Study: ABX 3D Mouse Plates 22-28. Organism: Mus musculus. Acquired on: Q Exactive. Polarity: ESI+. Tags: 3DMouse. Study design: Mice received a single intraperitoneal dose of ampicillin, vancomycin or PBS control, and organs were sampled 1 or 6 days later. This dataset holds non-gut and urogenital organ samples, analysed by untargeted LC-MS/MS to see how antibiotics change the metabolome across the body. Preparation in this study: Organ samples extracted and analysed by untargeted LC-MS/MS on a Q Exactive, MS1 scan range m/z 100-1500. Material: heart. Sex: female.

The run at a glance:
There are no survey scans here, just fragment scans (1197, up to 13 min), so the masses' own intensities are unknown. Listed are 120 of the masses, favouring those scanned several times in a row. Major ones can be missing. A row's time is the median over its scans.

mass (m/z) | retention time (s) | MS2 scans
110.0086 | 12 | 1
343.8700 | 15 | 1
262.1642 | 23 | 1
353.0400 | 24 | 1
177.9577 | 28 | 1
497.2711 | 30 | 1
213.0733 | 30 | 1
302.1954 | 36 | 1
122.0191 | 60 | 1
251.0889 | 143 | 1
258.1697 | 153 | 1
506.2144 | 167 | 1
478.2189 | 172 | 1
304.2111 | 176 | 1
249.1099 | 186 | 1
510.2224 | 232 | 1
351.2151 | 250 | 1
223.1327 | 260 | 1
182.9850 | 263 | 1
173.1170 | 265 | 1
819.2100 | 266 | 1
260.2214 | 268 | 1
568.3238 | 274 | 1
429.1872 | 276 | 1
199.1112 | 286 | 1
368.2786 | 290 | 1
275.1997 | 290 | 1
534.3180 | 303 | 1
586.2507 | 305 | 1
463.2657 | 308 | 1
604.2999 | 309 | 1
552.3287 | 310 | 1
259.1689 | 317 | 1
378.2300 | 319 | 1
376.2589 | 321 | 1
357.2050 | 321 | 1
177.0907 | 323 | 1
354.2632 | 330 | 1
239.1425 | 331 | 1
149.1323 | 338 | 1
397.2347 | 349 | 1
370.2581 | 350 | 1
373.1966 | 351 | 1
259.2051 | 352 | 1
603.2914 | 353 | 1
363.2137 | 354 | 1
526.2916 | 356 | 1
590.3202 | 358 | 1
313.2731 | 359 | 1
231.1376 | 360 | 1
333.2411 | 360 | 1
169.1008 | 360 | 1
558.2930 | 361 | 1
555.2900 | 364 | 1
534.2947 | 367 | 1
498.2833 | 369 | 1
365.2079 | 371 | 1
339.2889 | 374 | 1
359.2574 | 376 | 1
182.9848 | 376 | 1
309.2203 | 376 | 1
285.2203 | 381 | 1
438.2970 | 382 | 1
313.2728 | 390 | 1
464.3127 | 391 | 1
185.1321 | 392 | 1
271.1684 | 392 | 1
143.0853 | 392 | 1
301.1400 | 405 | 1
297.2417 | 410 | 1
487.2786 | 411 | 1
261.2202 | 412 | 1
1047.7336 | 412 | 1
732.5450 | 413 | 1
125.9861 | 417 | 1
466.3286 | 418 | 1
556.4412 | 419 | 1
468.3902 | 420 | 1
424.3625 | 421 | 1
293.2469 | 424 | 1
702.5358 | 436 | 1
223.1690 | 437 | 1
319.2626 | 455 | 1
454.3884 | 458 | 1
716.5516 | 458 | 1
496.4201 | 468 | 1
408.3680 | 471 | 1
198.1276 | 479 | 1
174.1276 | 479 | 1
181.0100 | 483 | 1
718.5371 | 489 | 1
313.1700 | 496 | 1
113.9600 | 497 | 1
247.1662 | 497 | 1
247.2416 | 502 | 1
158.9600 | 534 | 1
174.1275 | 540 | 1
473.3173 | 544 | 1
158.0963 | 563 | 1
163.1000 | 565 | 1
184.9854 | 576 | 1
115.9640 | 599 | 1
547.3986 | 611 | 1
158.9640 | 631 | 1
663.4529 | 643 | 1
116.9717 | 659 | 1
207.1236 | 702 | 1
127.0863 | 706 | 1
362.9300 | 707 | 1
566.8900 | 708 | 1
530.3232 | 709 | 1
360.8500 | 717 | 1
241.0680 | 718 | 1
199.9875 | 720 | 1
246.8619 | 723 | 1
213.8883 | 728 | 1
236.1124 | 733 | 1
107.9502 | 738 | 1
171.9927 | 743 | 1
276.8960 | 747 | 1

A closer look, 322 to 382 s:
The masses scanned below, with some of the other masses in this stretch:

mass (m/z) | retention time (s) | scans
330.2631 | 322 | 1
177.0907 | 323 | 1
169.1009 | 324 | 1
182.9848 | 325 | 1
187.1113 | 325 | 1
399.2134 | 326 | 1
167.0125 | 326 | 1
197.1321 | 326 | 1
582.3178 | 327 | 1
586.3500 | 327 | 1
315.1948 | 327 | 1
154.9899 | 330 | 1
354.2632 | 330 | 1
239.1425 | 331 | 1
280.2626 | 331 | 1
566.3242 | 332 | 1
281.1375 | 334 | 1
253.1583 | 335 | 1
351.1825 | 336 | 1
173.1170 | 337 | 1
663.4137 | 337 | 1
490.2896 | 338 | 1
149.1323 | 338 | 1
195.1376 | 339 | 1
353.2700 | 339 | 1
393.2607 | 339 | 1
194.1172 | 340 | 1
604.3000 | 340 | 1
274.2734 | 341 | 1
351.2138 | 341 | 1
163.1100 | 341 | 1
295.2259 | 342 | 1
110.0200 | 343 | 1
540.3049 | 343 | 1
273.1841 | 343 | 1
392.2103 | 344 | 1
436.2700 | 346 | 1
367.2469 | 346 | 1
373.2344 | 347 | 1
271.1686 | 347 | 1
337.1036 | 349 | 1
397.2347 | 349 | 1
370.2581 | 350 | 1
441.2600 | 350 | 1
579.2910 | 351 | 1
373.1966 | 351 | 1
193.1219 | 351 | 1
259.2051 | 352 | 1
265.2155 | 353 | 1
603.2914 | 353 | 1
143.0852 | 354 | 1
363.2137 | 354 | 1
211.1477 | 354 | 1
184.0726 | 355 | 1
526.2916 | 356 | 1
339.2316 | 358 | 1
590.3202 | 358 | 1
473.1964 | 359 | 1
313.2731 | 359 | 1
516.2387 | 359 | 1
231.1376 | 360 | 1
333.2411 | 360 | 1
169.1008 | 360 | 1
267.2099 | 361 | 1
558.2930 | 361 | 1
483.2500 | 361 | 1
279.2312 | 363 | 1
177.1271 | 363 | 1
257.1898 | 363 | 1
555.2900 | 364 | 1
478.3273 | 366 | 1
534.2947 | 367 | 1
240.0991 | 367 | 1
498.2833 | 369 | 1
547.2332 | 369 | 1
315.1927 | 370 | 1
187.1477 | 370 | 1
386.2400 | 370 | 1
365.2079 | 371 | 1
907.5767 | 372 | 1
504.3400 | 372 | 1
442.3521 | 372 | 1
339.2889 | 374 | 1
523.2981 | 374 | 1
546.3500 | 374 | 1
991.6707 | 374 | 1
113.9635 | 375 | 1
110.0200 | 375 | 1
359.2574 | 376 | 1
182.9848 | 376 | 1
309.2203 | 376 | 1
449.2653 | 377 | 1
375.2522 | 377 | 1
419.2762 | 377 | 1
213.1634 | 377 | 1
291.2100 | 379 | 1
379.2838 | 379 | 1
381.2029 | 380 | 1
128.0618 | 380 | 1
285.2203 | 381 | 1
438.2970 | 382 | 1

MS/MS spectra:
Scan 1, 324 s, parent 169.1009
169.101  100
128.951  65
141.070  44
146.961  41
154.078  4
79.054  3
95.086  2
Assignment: The ion is C13H13+. Possibly formed in the source.

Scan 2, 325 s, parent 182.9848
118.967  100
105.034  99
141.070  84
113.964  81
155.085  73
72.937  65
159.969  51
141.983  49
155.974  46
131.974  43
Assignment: Likely inorganic or metal-containing ion. Confidence 0.65.

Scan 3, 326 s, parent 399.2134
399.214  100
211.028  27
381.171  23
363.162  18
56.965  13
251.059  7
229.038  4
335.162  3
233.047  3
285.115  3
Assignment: Ion formula probably C22H32NaO5+. This scan alone may not settle the call.

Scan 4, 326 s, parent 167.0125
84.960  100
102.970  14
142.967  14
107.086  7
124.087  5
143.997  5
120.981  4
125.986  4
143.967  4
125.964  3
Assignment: Likely calcium adduct ion: CaC5H7N2O2+. Confidence 0.86.

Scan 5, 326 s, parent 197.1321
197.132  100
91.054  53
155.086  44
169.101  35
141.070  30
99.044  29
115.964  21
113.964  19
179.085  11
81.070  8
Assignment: The ion is C15H17+. Confidence 0.95.
Peak formulas, by exact mass: 197.132 C15H17+ precursor; 169.101 C13H13+ (C2H4 lost); 155.086 C12H11+ (C3H6 lost); 141.070 C11H9+ (C4H8 lost); 91.054 C7H7+; 81.070 C6H9+

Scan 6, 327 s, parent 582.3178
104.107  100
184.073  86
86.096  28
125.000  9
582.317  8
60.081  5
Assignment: Ion formula probably C30H49NO8P+. Confidence 0.76.
Peak formulas, by exact mass: 582.317 C30H49NO8P+ precursor; 184.073 C5H15NO4P+; 125.000 C2H6O4P+; 104.107 C5H14NO+; 86.096 C5H12N+; 60.081 C3H10N+

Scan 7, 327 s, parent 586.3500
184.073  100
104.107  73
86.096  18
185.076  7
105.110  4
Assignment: [M+H]+ of PC 22:4, C30H52NO8P. Confidence 0.95.
Peak formulas, by exact mass: 184.073 C5H15NO4P+; 104.107 C5H14NO+; 86.096 C5H12N+

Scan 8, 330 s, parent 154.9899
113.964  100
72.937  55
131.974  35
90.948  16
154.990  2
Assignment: Likely inorganic or metal-containing ion. Confidence 0.80.

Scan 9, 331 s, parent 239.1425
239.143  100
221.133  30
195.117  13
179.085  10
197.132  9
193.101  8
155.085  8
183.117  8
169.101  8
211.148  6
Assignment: The ion is C17H19O+. Confidence 0.99.
Peak formulas, by exact mass: 239.143 C17H19O+ precursor; 221.133 C17H17+ (H2O lost); 211.148 C16H19+ (CO lost); 197.132 C15H17+ (C2H2O lost); 195.117 C15H15+ (C2H4O lost); 193.101 C15H13+ (C2H6O lost); 183.117 C14H15+ (C3H4O lost); 179.085 C14H11+ (C3H8O lost); 169.101 C13H13+ (C4H6O lost); 155.085 C12H11+ (C5H8O lost)

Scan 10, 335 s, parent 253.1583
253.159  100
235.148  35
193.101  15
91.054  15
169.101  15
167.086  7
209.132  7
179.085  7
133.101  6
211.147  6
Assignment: The ion is C18H21O+. Confidence 0.99.
Peak formulas, by exact mass: 253.159 C18H21O+ precursor; 235.148 C18H19+ (H2O lost); 211.147 C16H19+ (C2H2O lost); 209.132 C16H17+ (C2H4O lost); 193.101 C15H13+ (C3H8O lost); 179.085 C14H11+ (C4H10O lost); 169.101 C13H13+ (C5H8O lost); 167.086 C13H11+ (C5H10O lost); 133.101 C10H13+; 91.054 C7H7+

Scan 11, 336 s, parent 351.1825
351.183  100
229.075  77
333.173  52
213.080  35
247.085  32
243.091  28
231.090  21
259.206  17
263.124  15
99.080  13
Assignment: Ion formula probably C19H28ClN2O2+. Confidence 0.72.
Peak formulas, by exact mass: 351.183 C19H28ClN2O2+ precursor; 333.173 C19H26ClN2O+ (H2O lost); 259.206 C18H27O+ (CHClN2O lost); 213.080 C10H14ClN2O+; 99.080 C6H11O+

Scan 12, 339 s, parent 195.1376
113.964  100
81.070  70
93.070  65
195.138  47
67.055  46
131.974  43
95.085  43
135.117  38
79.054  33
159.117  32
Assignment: The ion is C12H19O2+. Confidence 1.00.
Peak formulas, by exact mass: 195.138 C12H19O2+ precursor; 159.117 C12H15+ (2 H2O lost); 135.117 C10H15+ (C2H4O2 lost); 95.085 C7H11+; 93.070 C7H9+; 81.070 C6H9+; 79.054 C6H7+; 67.055 C5H7+

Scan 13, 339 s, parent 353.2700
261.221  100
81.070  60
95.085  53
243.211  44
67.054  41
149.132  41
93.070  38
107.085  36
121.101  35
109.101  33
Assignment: A weak lead: MG 18:3, C21H36O4, [M+H]+. Confidence 0.57.
Peak formulas, by exact mass: 261.221 C18H29O+ (C3H8O3 lost); 243.211 C18H27+; 149.132 C11H17+; 121.101 C9H13+; 109.101 C8H13+; 107.085 C8H11+; 95.085 C7H11+; 93.070 C7H9+; 81.070 C6H9+; 67.054 C5H7+

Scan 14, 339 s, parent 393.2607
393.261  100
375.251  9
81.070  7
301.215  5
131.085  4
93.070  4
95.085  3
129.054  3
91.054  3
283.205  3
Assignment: Neutral losses: H2O to 375.251. By mass alone: 131.085 C10H11+, 129.054 C6H9O3+, 95.085 C7H11+, 93.070 C7H9+, 91.054 C7H7+, 81.070 C6H9+. Commonly read as 91.054 (benzyl or tropylium), though other structures fit. Tentative formulas, best first: C21H38NaO5+ 0.43. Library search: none.

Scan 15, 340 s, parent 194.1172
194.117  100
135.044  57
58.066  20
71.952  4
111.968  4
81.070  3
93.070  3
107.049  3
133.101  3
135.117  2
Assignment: [M]+ of C11H16NO2; best candidate, uncertain: (4-carboxyphenyl)methyl-trimethylazanium, C[N+](C)(C)Cc1ccc(C(=O)O)cc1. Confidence 0.56.
Peak formulas, by exact mass: 194.117 C11H16NO2+ precursor; 135.044 C8H7O2+ (C3H9N lost); 133.101 C10H13+ (CH3NO2 lost); 107.049 C7H7O+ (C4H9NO lost); 93.070 C7H9+; 81.070 C6H9+; 58.066 C3H8N+
Ranked candidates for C11H16NO2 [M]+: (4-carboxyphenyl)methyl-trimethylazanium, C[N+](C)(C)Cc1ccc(C(=O)O)cc1, p=0.56; (3-carboxyphenyl)methyl-trimethylazanium, C[N+](C)(C)Cc1cccc(C(=O)O)c1, p=0.06; something else, p=0.38

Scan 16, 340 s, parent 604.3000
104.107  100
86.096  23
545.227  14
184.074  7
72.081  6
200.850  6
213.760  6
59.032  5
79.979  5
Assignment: Ion formula probably C30H48NNaO8P+. Another ion of the same compound would help confirm this. Confidence 0.74.
Peak formulas, by exact mass: 545.227 C27H39NaO8P+ (C3H9N lost); 104.107 C5H14NO+; 86.096 C5H12N+; 72.081 C4H10N+

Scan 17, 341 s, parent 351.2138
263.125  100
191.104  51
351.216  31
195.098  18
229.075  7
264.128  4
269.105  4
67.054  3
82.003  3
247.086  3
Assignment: Ion formula probably C18H32NaO5+. Another ion of the same compound would help confirm this. Confidence 0.89.
Peak formulas, by exact mass: 351.216 C18H32NaO5+ precursor; 263.125 C13H20NaO4+ (C5H12O lost); 195.098 C9H16NaO3+; 191.104 C10H16NaO2+

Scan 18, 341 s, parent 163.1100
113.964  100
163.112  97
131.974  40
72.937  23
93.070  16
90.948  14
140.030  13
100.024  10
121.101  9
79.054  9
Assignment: Ion formula probably C11H15O+. Some main peaks are unassigned, so the spectrum may be mixed.

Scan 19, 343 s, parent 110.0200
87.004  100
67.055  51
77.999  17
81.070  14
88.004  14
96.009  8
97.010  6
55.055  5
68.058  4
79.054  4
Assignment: Likely inorganic or metal-containing ion. This scan alone may not settle the call. Confidence 0.89.

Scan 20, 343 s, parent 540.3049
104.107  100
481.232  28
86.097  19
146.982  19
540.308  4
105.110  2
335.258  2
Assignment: Ion C26H48NNaO7P+, likely [M+Na]+ of C26H48NO7P; structure open. Confidence 0.99. Likely class: Glycerophospholipids.
Peak formulas, by exact mass: 540.308 C26H48NNaO7P+ precursor; 481.232 C23H39NaO7P+ (C3H9N lost); 146.982 C2H5NaO4P+; 104.107 C5H14NO+; 86.097 C5H12N+

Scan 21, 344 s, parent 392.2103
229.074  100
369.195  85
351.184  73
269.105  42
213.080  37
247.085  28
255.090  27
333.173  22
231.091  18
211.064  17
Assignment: Likely iron adduct ion: FeC18H37N2O2Na+. Confidence 0.63.

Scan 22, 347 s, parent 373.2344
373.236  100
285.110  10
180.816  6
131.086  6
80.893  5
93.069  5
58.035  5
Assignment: Ion formula probably C21H34NaO4+. This scan alone may not settle the call.

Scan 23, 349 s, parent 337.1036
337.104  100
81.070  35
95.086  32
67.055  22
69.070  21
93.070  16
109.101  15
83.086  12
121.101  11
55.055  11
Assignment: Ion C18H18NaO5+, likely [M+Na]+ of C18H18O5; structure open. Confidence 0.76.
Peak formulas, by exact mass: 337.104 C18H18NaO5+ precursor; 121.101 C9H13+; 109.101 C8H13+; 95.086 C7H11+; 93.070 C7H9+; 83.086 C6H11+; 81.070 C6H9+; 69.070 C5H9+; 67.055 C5H7+; 55.055 C4H7+

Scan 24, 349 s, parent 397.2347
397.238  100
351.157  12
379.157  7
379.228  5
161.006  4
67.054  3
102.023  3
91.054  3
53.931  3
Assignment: By mass alone: 91.054 C7H7+, 67.054 C5H7+. Commonly read as 91.054 (benzyl or tropylium), though other structures fit. No confident formula. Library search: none.

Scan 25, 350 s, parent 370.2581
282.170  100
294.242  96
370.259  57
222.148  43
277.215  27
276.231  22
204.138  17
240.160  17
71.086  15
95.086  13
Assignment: Tentative formulas, best first: C20H36NO5+ 0.82. If C20H36NO5+: assigned ions: 294.242 C18H32NO2+, 282.170 C15H24NO4+, 276.231 C18H30NO+, 240.160 C13H22NO3+, 222.148 C13H20NO2+, 95.086 C7H11+, 71.086 C5H11+. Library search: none.

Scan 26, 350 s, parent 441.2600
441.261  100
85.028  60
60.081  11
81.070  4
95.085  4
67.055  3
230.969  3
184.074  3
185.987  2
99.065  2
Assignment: Ion formula probably C25H38NaO5+. This scan alone may not settle the call. Confidence 0.75.
Peak formulas, by exact mass: 441.261 C25H38NaO5+ precursor; 95.085 C7H11+; 85.028 C4H5O2+; 81.070 C6H9+; 67.055 C5H7+

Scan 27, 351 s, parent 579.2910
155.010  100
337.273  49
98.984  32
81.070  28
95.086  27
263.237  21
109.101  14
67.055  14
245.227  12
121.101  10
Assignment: Ion formula probably C27H48O11P+. Confidence 0.81.
Peak formulas, by exact mass: 337.273 C21H37O3+; 263.237 C18H31O+; 245.227 C18H29+; 155.010 C3H8O5P+; 121.101 C9H13+; 109.101 C8H13+; 98.984 H4O4P+; 95.086 C7H11+; 81.070 C6H9+; 67.055 C5H7+

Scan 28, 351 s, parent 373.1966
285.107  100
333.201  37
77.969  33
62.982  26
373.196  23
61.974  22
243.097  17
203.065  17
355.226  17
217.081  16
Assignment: Ion formula probably C20H30NaO5+. This scan alone may not settle the call.

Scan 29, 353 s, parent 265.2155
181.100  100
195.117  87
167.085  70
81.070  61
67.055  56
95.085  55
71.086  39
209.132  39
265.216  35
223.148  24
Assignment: Ion formula probably C17H29O2+.

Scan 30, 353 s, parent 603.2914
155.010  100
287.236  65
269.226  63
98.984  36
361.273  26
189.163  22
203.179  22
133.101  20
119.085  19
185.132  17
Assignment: Ion formula probably C29H48O11P+. Confidence 0.69.
Peak formulas, by exact mass: 361.273 C23H37O3+; 287.236 C20H31O+; 269.226 C20H29+; 203.179 C15H23+; 189.163 C14H21+; 185.132 C14H17+; 155.010 C3H8O5P+; 133.101 C10H13+; 119.085 C9H11+; 98.984 H4O4P+

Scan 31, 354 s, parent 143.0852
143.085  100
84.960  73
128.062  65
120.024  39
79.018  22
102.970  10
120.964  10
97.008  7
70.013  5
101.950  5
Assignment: The ion is C11H11+. Possibly formed in the source.

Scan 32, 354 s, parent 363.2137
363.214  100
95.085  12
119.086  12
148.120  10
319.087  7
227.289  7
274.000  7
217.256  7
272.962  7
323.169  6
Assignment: The ion is C19H32NaO5+. This scan alone may not settle the call.

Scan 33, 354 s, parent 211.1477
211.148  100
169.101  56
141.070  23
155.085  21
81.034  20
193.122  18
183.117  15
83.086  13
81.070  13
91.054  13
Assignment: The ion is C16H19+. Confidence 0.99.
Peak formulas, by exact mass: 211.148 C16H19+ precursor; 183.117 C14H15+ (C2H4 lost); 169.101 C13H13+ (C3H6 lost); 155.085 C12H11+ (C4H8 lost); 141.070 C11H9+ (C5H10 lost); 91.054 C7H7+; 83.086 C6H11+; 81.070 C6H9+

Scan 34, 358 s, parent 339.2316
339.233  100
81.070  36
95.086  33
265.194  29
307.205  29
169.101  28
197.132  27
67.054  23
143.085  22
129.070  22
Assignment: The ion is C23H31O2+. This scan alone may not settle the call. Confidence 0.98.
Peak formulas, by exact mass: 339.233 C23H31O2+ precursor; 307.205 C22H27O+ (CH4O lost); 265.194 C20H25+ (C3H6O2 lost); 197.132 C15H17+; 169.101 C13H13+; 143.085 C11H11+; 129.070 C10H9+; 95.086 C7H11+; 81.070 C6H9+; 67.054 C5H7+

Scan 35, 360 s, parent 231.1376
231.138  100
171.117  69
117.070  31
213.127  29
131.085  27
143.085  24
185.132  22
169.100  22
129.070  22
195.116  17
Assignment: The ion is C15H19O2+. Confidence 1.00.
Peak formulas, by exact mass: 231.138 C15H19O2+ precursor; 213.127 C15H17O+ (H2O lost); 195.116 C15H15+ (2 H2O lost); 185.132 C14H17+ (CH2O2 lost); 171.117 C13H15+ (C2H4O2 lost); 169.100 C13H13+ (C2H6O2 lost); 143.085 C11H11+ (C4H8O2 lost); 131.085 C10H11+; 129.070 C10H9+; 117.070 C9H9+

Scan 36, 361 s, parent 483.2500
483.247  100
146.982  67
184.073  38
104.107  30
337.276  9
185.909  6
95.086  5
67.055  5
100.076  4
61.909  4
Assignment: By mass alone: 104.107 C5H14NO+, 95.086 C7H11+, 67.055 C5H7+. Commonly read as 104.107 (choline), though other structures fit. No confident formula. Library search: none.

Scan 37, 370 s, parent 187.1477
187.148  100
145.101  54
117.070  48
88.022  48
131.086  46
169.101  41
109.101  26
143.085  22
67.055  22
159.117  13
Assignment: The ion is C14H19+. Confidence 0.99.
Peak formulas, by exact mass: 187.148 C14H19+ precursor; 159.117 C12H15+ (C2H4 lost); 145.101 C11H13+ (C3H6 lost); 143.085 C11H11+ (C3H8 lost); 131.086 C10H11+ (C4H8 lost); 117.070 C9H9+ (C5H10 lost); 109.101 C8H13+ (C6H6 lost); 67.055 C5H7+

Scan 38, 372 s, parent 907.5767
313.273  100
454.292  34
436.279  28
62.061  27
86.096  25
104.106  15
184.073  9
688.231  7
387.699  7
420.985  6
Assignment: The ion is C42H89N2O14P2+. Confidence 0.97. Likely class: Glycerophospholipids.
Peak formulas, by exact mass: 454.292 C21H45NO7P+; 313.273 C19H37O3+; 184.073 C5H15NO4P+; 104.106 C5H14NO+; 86.096 C5H12N+; 62.061 C2H8NO+

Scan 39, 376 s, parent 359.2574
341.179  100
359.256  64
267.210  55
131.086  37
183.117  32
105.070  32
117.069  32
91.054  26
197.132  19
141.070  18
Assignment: The ion is C23H35O3+. Confidence 0.99.
Peak formulas, by exact mass: 359.256 C23H35O3+ precursor; 267.210 C20H27+ (C3H8O3 lost); 197.132 C15H17+; 183.117 C14H15+; 141.070 C11H9+; 131.086 C10H11+; 117.069 C9H9+; 105.070 C8H9+; 91.054 C7H7+

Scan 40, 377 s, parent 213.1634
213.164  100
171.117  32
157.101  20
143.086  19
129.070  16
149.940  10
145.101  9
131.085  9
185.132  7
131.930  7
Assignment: The ion is C16H21+. Confidence 1.00.
Peak formulas, by exact mass: 213.164 C16H21+ precursor; 185.132 C14H17+ (C2H4 lost); 171.117 C13H15+ (C3H6 lost); 157.101 C12H13+ (C4H8 lost); 145.101 C11H13+ (C5H8 lost); 143.086 C11H11+ (C5H10 lost); 131.085 C10H11+ (C6H10 lost); 129.070 C10H9+ (C6H12 lost)

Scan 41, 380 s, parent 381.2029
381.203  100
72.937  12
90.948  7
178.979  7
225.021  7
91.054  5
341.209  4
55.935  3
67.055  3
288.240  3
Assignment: Ion formula probably C22H30NaO4+. Another ion of the same compound would help confirm this.

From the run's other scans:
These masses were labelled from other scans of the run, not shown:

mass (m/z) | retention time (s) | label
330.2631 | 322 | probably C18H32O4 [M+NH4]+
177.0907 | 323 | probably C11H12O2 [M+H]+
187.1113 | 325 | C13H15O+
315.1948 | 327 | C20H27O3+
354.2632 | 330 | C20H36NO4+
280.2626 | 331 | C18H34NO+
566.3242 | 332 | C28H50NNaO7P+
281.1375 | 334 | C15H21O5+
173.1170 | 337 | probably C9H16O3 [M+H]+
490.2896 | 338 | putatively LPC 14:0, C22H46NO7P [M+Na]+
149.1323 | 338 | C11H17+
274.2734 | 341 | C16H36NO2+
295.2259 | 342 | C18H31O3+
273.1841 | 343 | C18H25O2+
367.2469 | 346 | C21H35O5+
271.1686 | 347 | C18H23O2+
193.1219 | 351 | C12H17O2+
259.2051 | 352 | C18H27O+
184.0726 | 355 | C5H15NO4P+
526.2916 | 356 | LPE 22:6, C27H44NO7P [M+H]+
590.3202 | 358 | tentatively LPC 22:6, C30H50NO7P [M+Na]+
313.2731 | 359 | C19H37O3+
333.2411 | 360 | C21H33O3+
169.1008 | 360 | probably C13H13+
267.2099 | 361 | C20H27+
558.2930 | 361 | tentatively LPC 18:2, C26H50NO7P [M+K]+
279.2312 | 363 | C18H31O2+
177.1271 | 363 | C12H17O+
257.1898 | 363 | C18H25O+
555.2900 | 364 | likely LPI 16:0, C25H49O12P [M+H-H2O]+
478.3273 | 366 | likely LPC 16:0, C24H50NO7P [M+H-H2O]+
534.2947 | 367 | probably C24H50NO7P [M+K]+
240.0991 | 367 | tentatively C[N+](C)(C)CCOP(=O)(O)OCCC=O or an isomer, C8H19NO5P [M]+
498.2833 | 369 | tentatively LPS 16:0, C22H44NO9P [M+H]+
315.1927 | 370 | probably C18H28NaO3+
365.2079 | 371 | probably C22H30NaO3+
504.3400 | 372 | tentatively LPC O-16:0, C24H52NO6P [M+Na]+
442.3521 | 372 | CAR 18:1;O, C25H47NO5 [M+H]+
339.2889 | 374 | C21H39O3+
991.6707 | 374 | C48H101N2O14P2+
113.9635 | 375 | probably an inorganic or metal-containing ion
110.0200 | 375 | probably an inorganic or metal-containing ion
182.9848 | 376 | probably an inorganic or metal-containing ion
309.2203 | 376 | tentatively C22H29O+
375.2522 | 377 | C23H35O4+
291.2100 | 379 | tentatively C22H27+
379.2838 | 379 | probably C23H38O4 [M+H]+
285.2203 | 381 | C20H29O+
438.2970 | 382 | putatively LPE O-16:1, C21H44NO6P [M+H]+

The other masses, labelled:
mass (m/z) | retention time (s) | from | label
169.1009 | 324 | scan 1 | probably C13H13+
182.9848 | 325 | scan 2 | probably an inorganic or metal-containing ion
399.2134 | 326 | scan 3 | tentatively C22H32NaO5+
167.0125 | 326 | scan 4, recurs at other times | probably a calcium adduct ion (perhaps background, or a peak's tail)
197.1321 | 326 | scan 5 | C15H17+
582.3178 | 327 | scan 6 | tentatively C30H49NO8P+
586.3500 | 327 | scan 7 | PC 22:4, C30H52NO8P [M+H]+
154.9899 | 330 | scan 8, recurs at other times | probably an inorganic or metal-containing ion (perhaps background, or a peak's tail)
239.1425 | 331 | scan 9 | C17H19O+
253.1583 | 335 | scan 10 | C18H21O+
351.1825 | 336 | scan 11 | tentatively C19H28ClN2O2+
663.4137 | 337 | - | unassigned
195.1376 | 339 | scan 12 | C12H19O2+
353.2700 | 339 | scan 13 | tentatively MG 18:3, C21H36O4 [M+H]+
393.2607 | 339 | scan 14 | unassigned
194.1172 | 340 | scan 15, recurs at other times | tentatively (4-carboxyphenyl)methyl-trimethylazanium, C11H16NO2 [M]+, usually a lab contaminant (perhaps background, or a peak's tail)
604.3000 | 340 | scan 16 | tentatively C30H48NNaO8P+
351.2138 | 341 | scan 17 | tentatively C18H32NaO5+
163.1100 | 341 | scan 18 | tentatively C11H15O+ (the spectrum may be mixed)
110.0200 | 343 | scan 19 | probably an inorganic or metal-containing ion
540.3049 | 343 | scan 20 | probably C26H48NO7P [M+Na]+
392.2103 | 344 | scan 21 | probably an iron adduct ion
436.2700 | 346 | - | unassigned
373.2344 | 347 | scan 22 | tentatively C21H34NaO4+
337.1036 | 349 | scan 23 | probably C18H18O5 [M+Na]+
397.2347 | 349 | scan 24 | unassigned
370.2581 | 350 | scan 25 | unassigned
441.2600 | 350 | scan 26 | tentatively C25H38NaO5+
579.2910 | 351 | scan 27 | tentatively C27H48O11P+
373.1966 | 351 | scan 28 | tentatively C20H30NaO5+
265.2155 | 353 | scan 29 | tentatively C17H29O2+
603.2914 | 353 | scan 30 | tentatively C29H48O11P+
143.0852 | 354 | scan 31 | probably C11H11+
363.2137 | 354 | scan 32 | probably C19H32NaO5+
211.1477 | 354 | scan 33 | C16H19+
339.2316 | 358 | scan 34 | probably C23H31O2+
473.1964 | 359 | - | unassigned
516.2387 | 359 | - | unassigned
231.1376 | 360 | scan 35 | C15H19O2+
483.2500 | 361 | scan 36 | unassigned
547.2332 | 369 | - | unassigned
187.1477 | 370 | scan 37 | C14H19+
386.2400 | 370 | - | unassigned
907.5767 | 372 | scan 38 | C42H89N2O14P2+
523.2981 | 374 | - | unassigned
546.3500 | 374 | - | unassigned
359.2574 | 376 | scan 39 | C23H35O3+
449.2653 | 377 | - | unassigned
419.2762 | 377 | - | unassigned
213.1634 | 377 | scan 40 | C16H21+
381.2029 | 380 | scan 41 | tentatively C22H30NaO4+
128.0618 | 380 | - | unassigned